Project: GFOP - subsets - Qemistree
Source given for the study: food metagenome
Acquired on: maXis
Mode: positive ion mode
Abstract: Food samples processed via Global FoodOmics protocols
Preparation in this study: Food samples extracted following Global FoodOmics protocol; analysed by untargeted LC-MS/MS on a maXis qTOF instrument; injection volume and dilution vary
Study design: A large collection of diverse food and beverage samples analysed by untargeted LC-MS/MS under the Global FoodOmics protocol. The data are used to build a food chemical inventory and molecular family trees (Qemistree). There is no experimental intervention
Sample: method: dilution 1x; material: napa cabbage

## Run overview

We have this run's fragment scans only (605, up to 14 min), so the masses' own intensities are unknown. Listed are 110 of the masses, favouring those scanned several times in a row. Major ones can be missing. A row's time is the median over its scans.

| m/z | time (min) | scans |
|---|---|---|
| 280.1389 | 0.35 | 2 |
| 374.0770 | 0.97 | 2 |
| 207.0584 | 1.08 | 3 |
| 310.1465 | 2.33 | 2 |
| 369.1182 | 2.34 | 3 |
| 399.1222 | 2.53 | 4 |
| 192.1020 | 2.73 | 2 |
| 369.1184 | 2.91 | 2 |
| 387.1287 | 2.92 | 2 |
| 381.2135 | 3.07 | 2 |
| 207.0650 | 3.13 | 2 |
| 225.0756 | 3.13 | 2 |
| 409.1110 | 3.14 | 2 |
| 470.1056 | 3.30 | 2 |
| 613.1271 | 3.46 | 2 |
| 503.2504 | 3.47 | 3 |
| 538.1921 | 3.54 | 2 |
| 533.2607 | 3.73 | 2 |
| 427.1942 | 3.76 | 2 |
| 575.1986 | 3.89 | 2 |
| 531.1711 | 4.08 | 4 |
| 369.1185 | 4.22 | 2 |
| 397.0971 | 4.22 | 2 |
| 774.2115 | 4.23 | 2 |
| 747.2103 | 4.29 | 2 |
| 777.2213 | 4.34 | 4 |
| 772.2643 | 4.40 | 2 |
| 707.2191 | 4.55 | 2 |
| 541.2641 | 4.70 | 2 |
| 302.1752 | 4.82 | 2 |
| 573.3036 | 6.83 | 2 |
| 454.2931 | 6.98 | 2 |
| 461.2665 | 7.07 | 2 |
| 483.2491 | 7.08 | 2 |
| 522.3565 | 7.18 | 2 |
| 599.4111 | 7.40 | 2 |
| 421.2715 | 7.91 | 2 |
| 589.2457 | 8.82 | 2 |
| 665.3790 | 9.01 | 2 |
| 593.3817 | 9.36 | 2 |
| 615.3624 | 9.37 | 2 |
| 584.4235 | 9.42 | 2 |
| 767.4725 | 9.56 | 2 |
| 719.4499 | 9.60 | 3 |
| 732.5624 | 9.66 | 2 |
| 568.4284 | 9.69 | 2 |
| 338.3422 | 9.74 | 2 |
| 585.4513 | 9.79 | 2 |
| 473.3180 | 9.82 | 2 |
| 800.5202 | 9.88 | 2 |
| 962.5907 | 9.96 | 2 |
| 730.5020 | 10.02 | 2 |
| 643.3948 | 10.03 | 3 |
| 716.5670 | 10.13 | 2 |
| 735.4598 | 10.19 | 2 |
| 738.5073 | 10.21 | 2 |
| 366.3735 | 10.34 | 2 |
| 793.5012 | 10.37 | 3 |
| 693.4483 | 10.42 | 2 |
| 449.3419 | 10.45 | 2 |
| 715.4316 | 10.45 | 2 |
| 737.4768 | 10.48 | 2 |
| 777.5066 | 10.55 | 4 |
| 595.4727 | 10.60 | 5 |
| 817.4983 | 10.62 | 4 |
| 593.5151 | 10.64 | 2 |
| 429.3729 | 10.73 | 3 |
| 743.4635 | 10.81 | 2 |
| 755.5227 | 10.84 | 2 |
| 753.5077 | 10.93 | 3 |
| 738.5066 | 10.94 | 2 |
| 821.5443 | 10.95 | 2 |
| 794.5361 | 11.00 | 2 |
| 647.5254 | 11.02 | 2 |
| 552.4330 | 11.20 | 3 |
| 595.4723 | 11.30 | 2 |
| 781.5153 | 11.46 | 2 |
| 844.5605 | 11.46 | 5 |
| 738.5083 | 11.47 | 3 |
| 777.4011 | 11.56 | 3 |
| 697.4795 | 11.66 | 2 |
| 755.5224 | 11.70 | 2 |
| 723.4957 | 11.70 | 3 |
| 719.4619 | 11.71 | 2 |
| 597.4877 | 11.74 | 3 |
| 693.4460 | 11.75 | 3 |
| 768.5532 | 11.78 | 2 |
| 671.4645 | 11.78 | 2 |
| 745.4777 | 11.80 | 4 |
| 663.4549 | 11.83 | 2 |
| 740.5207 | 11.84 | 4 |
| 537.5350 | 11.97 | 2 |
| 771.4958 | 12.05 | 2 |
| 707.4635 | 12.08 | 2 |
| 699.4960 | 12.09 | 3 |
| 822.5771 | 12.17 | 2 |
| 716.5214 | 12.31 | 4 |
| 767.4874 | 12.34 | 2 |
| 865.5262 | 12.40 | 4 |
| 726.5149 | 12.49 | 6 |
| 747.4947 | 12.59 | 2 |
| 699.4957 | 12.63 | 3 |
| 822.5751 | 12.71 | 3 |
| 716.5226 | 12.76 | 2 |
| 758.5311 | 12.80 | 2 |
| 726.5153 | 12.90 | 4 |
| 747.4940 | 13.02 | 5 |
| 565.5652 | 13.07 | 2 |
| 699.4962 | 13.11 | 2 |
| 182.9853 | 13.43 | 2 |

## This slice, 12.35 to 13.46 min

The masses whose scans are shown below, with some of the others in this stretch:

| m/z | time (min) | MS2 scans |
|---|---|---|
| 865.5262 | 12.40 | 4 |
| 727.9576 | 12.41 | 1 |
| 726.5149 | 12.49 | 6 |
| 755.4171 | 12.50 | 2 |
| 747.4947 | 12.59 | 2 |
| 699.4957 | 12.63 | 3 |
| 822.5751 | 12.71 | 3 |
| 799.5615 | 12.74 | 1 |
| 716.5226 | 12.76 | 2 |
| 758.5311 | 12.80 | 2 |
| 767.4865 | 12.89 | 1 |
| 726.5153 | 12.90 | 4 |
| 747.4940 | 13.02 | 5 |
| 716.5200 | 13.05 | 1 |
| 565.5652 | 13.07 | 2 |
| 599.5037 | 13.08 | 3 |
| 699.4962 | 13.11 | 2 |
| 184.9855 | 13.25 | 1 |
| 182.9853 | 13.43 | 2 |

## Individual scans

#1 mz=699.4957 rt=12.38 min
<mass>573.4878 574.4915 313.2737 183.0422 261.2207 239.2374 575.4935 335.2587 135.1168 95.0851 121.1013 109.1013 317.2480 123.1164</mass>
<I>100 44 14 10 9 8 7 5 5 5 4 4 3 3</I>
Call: [M+H]+ of C39H71O8P; a weak lead is CCC=CCC=CCC=CCCCCCCCC(=O)OC(COC(=O)CCCCCCCCCCCCCCC)COP(=O)(O)OCC or something close to it.
Peaks:
  95.0851 C7H11+
  121.1013 C9H13+
  135.1168 C10H15+
  183.0422 C5H12O5P+
  239.2374 C16H31O+
  261.2207 C18H29O+
  313.2737 C19H37O3+
  335.2587 C21H35O3+
  573.4878 C37H65O4+

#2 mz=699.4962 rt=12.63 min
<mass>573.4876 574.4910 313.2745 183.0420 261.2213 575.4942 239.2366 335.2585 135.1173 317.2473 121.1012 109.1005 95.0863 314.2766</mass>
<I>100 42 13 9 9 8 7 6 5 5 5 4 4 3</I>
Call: [M+H]+ of C39H71O8P; a weak lead is CCC=CCC=CCC=CCCCCCCCC(=O)OC(COC(=O)CCCCCCCCCCCCCCC)COP(=O)(O)OCC or something close to it.
Peaks:
  121.1012 C9H13+
  135.1173 C10H15+
  183.0420 C5H12O5P+
  239.2366 C16H31O+
  261.2213 C18H29O+
  313.2745 C19H37O3+
  317.2473 C21H33O2+
  335.2585 C21H35O3+
  573.4876 C37H65O4+

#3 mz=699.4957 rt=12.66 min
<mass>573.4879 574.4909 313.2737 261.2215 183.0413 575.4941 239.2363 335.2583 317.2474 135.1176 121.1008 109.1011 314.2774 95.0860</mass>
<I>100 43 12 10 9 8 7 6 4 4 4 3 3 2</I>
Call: [M+H]+ of C39H71O8P; a weak lead is CCC=CCC=CCC=CCCCCCCCC(=O)OC(COC(=O)CCCCCCCCCCCCCCC)COP(=O)(O)OCC or something close to it.
Peaks:
  183.0413 C5H12O5P+
  239.2363 C16H31O+
  261.2215 C18H29O+
  313.2737 C19H37O3+
  317.2474 C21H33O2+
  335.2583 C21H35O3+
  573.4879 C37H65O4+

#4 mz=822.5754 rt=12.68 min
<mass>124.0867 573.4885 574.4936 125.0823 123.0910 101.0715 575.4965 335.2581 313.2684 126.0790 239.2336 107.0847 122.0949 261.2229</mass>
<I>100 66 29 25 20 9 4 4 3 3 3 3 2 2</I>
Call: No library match. No formula scored well. Small ions: 124.0867 C6H10N3+, 123.0910 C7H11N2+, 101.0715 C4H9N2O+.

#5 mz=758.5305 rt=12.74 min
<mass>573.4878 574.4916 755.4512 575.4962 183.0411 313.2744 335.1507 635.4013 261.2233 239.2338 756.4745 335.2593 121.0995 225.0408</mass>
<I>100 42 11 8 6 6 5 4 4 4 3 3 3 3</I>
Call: Tentative composition C41H77NO9P+.
Peaks:
  183.0411 C5H12O5P+
  313.2744 C19H37O3+
  573.4878 C37H65O4+

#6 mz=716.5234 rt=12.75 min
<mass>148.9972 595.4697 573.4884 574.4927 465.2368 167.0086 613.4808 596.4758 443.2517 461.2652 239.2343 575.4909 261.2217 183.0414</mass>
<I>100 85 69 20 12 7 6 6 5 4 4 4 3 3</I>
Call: Tentative composition C39H75NO8P+.
Peaks:
  461.2652 C23H42O7P+
  573.4884 C37H65O4+
  595.4697 C32H68O7P+

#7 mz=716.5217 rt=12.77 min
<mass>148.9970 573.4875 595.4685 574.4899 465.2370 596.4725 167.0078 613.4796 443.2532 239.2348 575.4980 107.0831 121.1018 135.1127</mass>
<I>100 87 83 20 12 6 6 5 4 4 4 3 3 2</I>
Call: Tentative composition C39H75NO8P+.
Peaks:
  443.2532 C23H40O6P+
  573.4875 C37H65O4+
  595.4685 C32H68O7P+

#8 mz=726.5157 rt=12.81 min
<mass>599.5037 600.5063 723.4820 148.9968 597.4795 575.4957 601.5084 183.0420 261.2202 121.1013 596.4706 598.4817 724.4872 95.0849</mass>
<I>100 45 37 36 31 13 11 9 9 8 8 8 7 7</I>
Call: Tentative composition C41H74O8P+. The selected precursor is its M+1 isotope peak.

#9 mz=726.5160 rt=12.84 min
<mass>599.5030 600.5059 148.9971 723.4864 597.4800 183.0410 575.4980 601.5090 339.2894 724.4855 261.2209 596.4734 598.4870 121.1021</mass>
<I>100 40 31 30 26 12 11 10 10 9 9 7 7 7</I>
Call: Tentative composition C41H74O8P+. The selected precursor is its M+1 isotope peak.

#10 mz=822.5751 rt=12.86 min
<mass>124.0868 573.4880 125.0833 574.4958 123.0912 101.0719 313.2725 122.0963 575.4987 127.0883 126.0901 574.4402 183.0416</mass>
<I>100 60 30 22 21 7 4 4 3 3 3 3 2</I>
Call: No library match. No formula scored well. Small ions: 124.0868 C6H10N3+, 123.0912 C7H11N2+.

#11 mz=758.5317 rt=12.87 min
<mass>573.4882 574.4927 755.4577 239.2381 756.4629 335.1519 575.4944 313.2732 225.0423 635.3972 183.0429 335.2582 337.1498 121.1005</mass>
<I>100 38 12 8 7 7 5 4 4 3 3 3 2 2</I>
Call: Tentative composition C41H77NO9P+.
Peaks:
  313.2732 C19H37O3+
  573.4882 C37H65O4+

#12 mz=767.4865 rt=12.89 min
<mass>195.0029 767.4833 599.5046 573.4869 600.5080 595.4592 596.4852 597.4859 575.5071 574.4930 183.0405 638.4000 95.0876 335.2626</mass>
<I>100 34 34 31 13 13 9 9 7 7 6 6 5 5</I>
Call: Tentative composition C40H73NaO10P+.
Peaks:
  195.0029 C3H9NaO6P+
  599.5046 C39H67O4+
  767.4833 C40H73NaO10P+ (precursor)

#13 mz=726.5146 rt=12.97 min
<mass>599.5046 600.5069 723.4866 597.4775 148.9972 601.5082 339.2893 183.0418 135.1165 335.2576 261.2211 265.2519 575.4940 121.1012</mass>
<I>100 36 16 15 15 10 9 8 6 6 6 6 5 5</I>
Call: [M+H]+ of C41H73O8P; a weak lead is CCC=CCC=CCC=CCCCCCC(=O)OC(COC(=O)CCCCCCCCCC=CCCCCCCCC)COP(=O)(O)OCC or something close to it. The selected precursor is its M+1 isotope peak.

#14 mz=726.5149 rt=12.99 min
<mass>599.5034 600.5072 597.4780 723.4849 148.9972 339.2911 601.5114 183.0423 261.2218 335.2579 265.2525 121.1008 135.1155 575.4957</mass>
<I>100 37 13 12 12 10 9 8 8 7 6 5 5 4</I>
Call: [M+H]+ of C41H73O8P; a weak lead is CCC=CCC=CCC=CCCCCCC(=O)OC(COC(=O)CCCCCCCCCC=CCCCCCCCC)COP(=O)(O)OCC or something close to it. The selected precursor is its M+1 isotope peak.

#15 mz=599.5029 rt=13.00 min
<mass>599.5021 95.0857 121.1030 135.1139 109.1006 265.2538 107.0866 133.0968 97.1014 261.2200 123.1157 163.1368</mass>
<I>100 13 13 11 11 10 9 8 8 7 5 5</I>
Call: Tentative composition C39H67O4+.

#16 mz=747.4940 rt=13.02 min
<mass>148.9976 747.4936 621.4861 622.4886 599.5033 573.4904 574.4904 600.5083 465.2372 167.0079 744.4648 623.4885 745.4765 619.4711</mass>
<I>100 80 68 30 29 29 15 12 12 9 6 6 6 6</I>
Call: [M+Na]+ of C41H73O8P; a weak lead is CCCCCC=CCC=CCCCCCCCC(=O)OCC(COP(=O)(O)OCC)OC(=O)CCCCCCCC=CCC=CCCCCC or something close to it. Likely class: Glycerophospholipids.
Peaks:
  148.9976 C2H7NaO4P+
  167.0079 C2H9NaO5P+
  465.2372 C23H39NaO6P+
  599.5033 C39H67O4+
  747.4936 C41H73NaO8P+ (precursor)

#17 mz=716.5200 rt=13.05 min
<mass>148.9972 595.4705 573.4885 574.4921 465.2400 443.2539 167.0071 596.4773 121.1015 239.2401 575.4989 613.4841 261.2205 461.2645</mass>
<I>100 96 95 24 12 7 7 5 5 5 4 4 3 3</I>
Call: Tentative composition C39H75NO8P+.
Peaks:
  121.1015 C9H13+
  443.2539 C23H40O6P+
  573.4885 C37H65O4+
  595.4705 C32H68O7P+
  613.4841 C39H65O5+

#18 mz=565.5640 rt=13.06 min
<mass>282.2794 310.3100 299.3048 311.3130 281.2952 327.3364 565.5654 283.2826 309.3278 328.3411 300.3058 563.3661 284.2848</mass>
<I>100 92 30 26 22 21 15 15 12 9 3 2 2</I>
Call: [M+H]+ of C36H72N2O2; a weak lead is N-[2-(hexadecanoylamino)ethyl]octadecanamide, CCCCCCCCCCCCCCCCCC(=O)NCCNC(=O)CCCCCCCCCCCCCCC or something close to it.
Peaks:
  281.2952 C18H37N2+
  282.2794 C18H36NO+
  299.3048 C18H39N2O+
  310.3100 C20H40NO+
  327.3364 C20H43N2O+
  565.5654 C36H73N2O2+ (precursor)

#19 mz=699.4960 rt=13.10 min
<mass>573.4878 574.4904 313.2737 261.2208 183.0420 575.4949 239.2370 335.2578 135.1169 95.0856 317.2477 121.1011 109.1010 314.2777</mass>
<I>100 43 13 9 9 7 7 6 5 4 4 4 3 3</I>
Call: [M+H]+ of C39H71O8P; a weak lead is CCC=CCC=CCC=CCCCCCCCC(=O)OC(COC(=O)CCCCCCCCCCCCCCC)COP(=O)(O)OCC or something close to it. Likely class: Glycerophospholipids.
Peaks:
  95.0856 C7H11+
  135.1169 C10H15+
  183.0420 C5H12O5P+
  239.2370 C16H31O+
  261.2208 C18H29O+
  313.2737 C19H37O3+
  335.2578 C21H35O3+
  573.4878 C37H65O4+

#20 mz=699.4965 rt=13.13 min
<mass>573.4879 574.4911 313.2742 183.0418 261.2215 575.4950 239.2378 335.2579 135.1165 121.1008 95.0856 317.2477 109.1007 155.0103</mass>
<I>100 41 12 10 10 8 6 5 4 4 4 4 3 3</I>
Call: [M+H]+ of C39H71O8P; a weak lead is CCC=CCC=CCC=CCCCCCCCC(=O)OC(COC(=O)CCCCCCCCCCCCCCC)COP(=O)(O)OCC or something close to it.
Peaks:
  135.1165 C10H15+
  183.0418 C5H12O5P+
  239.2378 C16H31O+
  261.2215 C18H29O+
  313.2742 C19H37O3+
  335.2579 C21H35O3+
  573.4879 C37H65O4+

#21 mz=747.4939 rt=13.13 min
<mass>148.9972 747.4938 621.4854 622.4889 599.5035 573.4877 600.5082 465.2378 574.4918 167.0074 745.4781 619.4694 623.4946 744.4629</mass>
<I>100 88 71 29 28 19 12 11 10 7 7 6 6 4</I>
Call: [M+Na]+ of C41H73O8P; a weak lead is CCCCCC=CCC=CCCCCCCCC(=O)OCC(COP(=O)(O)OCC)OC(=O)CCCCCCCC=CCC=CCCCCC or something close to it. Likely class: Glycerophospholipids.
Peaks:
  148.9972 C2H7NaO4P+
  167.0074 C2H9NaO5P+
  573.4877 C37H65O4+
  599.5035 C39H67O4+
  747.4938 C41H73NaO8P+ (precursor)

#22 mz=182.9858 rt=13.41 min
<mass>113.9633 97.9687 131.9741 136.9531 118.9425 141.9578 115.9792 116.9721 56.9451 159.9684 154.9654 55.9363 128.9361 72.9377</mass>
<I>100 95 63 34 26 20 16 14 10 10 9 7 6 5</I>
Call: Reads as inorganic or metal-containing ion.

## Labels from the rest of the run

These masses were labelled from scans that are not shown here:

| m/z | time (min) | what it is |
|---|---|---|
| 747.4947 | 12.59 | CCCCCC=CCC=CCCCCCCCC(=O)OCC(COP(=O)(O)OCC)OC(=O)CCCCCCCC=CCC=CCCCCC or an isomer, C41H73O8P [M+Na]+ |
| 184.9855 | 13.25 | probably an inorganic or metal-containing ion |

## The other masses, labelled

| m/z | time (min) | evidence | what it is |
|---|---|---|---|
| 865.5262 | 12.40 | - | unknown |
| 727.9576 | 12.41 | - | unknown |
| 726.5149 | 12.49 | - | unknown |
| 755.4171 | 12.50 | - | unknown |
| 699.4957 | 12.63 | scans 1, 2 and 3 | tentatively CCC=CCC=CCC=CCCCCCCCC(=O)OC(COC(=O)CCCCCCCCCCCCCCC)COP(=O)(O)OCC or an isomer, C39H71O8P [M+H]+ |
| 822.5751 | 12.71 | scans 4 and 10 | unknown |
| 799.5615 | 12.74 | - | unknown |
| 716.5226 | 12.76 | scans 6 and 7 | tentatively C39H75NO8P+ |
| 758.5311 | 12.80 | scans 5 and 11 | tentatively C41H77NO9P+ |
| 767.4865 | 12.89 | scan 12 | tentatively C40H73NaO10P+ |
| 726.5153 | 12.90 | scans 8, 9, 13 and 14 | perhaps an isotope peak of C41H74O8P+ |
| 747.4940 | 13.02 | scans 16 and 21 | tentatively CCCCCC=CCC=CCCCCCCCC(=O)OCC(COP(=O)(O)OCC)OC(=O)CCCCCCCC=CCC=CCCCCC or an isomer, C41H73O8P [M+Na]+ |
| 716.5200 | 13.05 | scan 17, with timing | probably [M+NH4]+ of the molecule that gives 699.4962 (C39H71O8P) |
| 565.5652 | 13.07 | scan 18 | tentatively N-[2-(hexadecanoylamino)ethyl]octadecanamide or an isomer, C36H72N2O2 [M+H]+, usually a lab contaminant |
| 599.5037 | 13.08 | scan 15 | tentatively C39H67O4+ |
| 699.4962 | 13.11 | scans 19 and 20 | tentatively CCC=CCC=CCC=CCCCCCCCC(=O)OC(COC(=O)CCCCCCCCCCCCCCC)COP(=O)(O)OCC or an isomer, C39H71O8P [M+H]+ |
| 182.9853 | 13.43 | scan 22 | probably an inorganic or metal-containing ion |

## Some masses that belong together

- At 13.11 min, 2 masses probably come from one molecule, tentatively CCC=CCC=CCC=CCCCCCCCC(=O)OC(COC(=O)CCCCCCCCCCCCCCC)COP(=O)(O)OCC or an isomer (C39H71O8P): 699.4962 [M+H]+ and 716.5200 [M+NH4]+.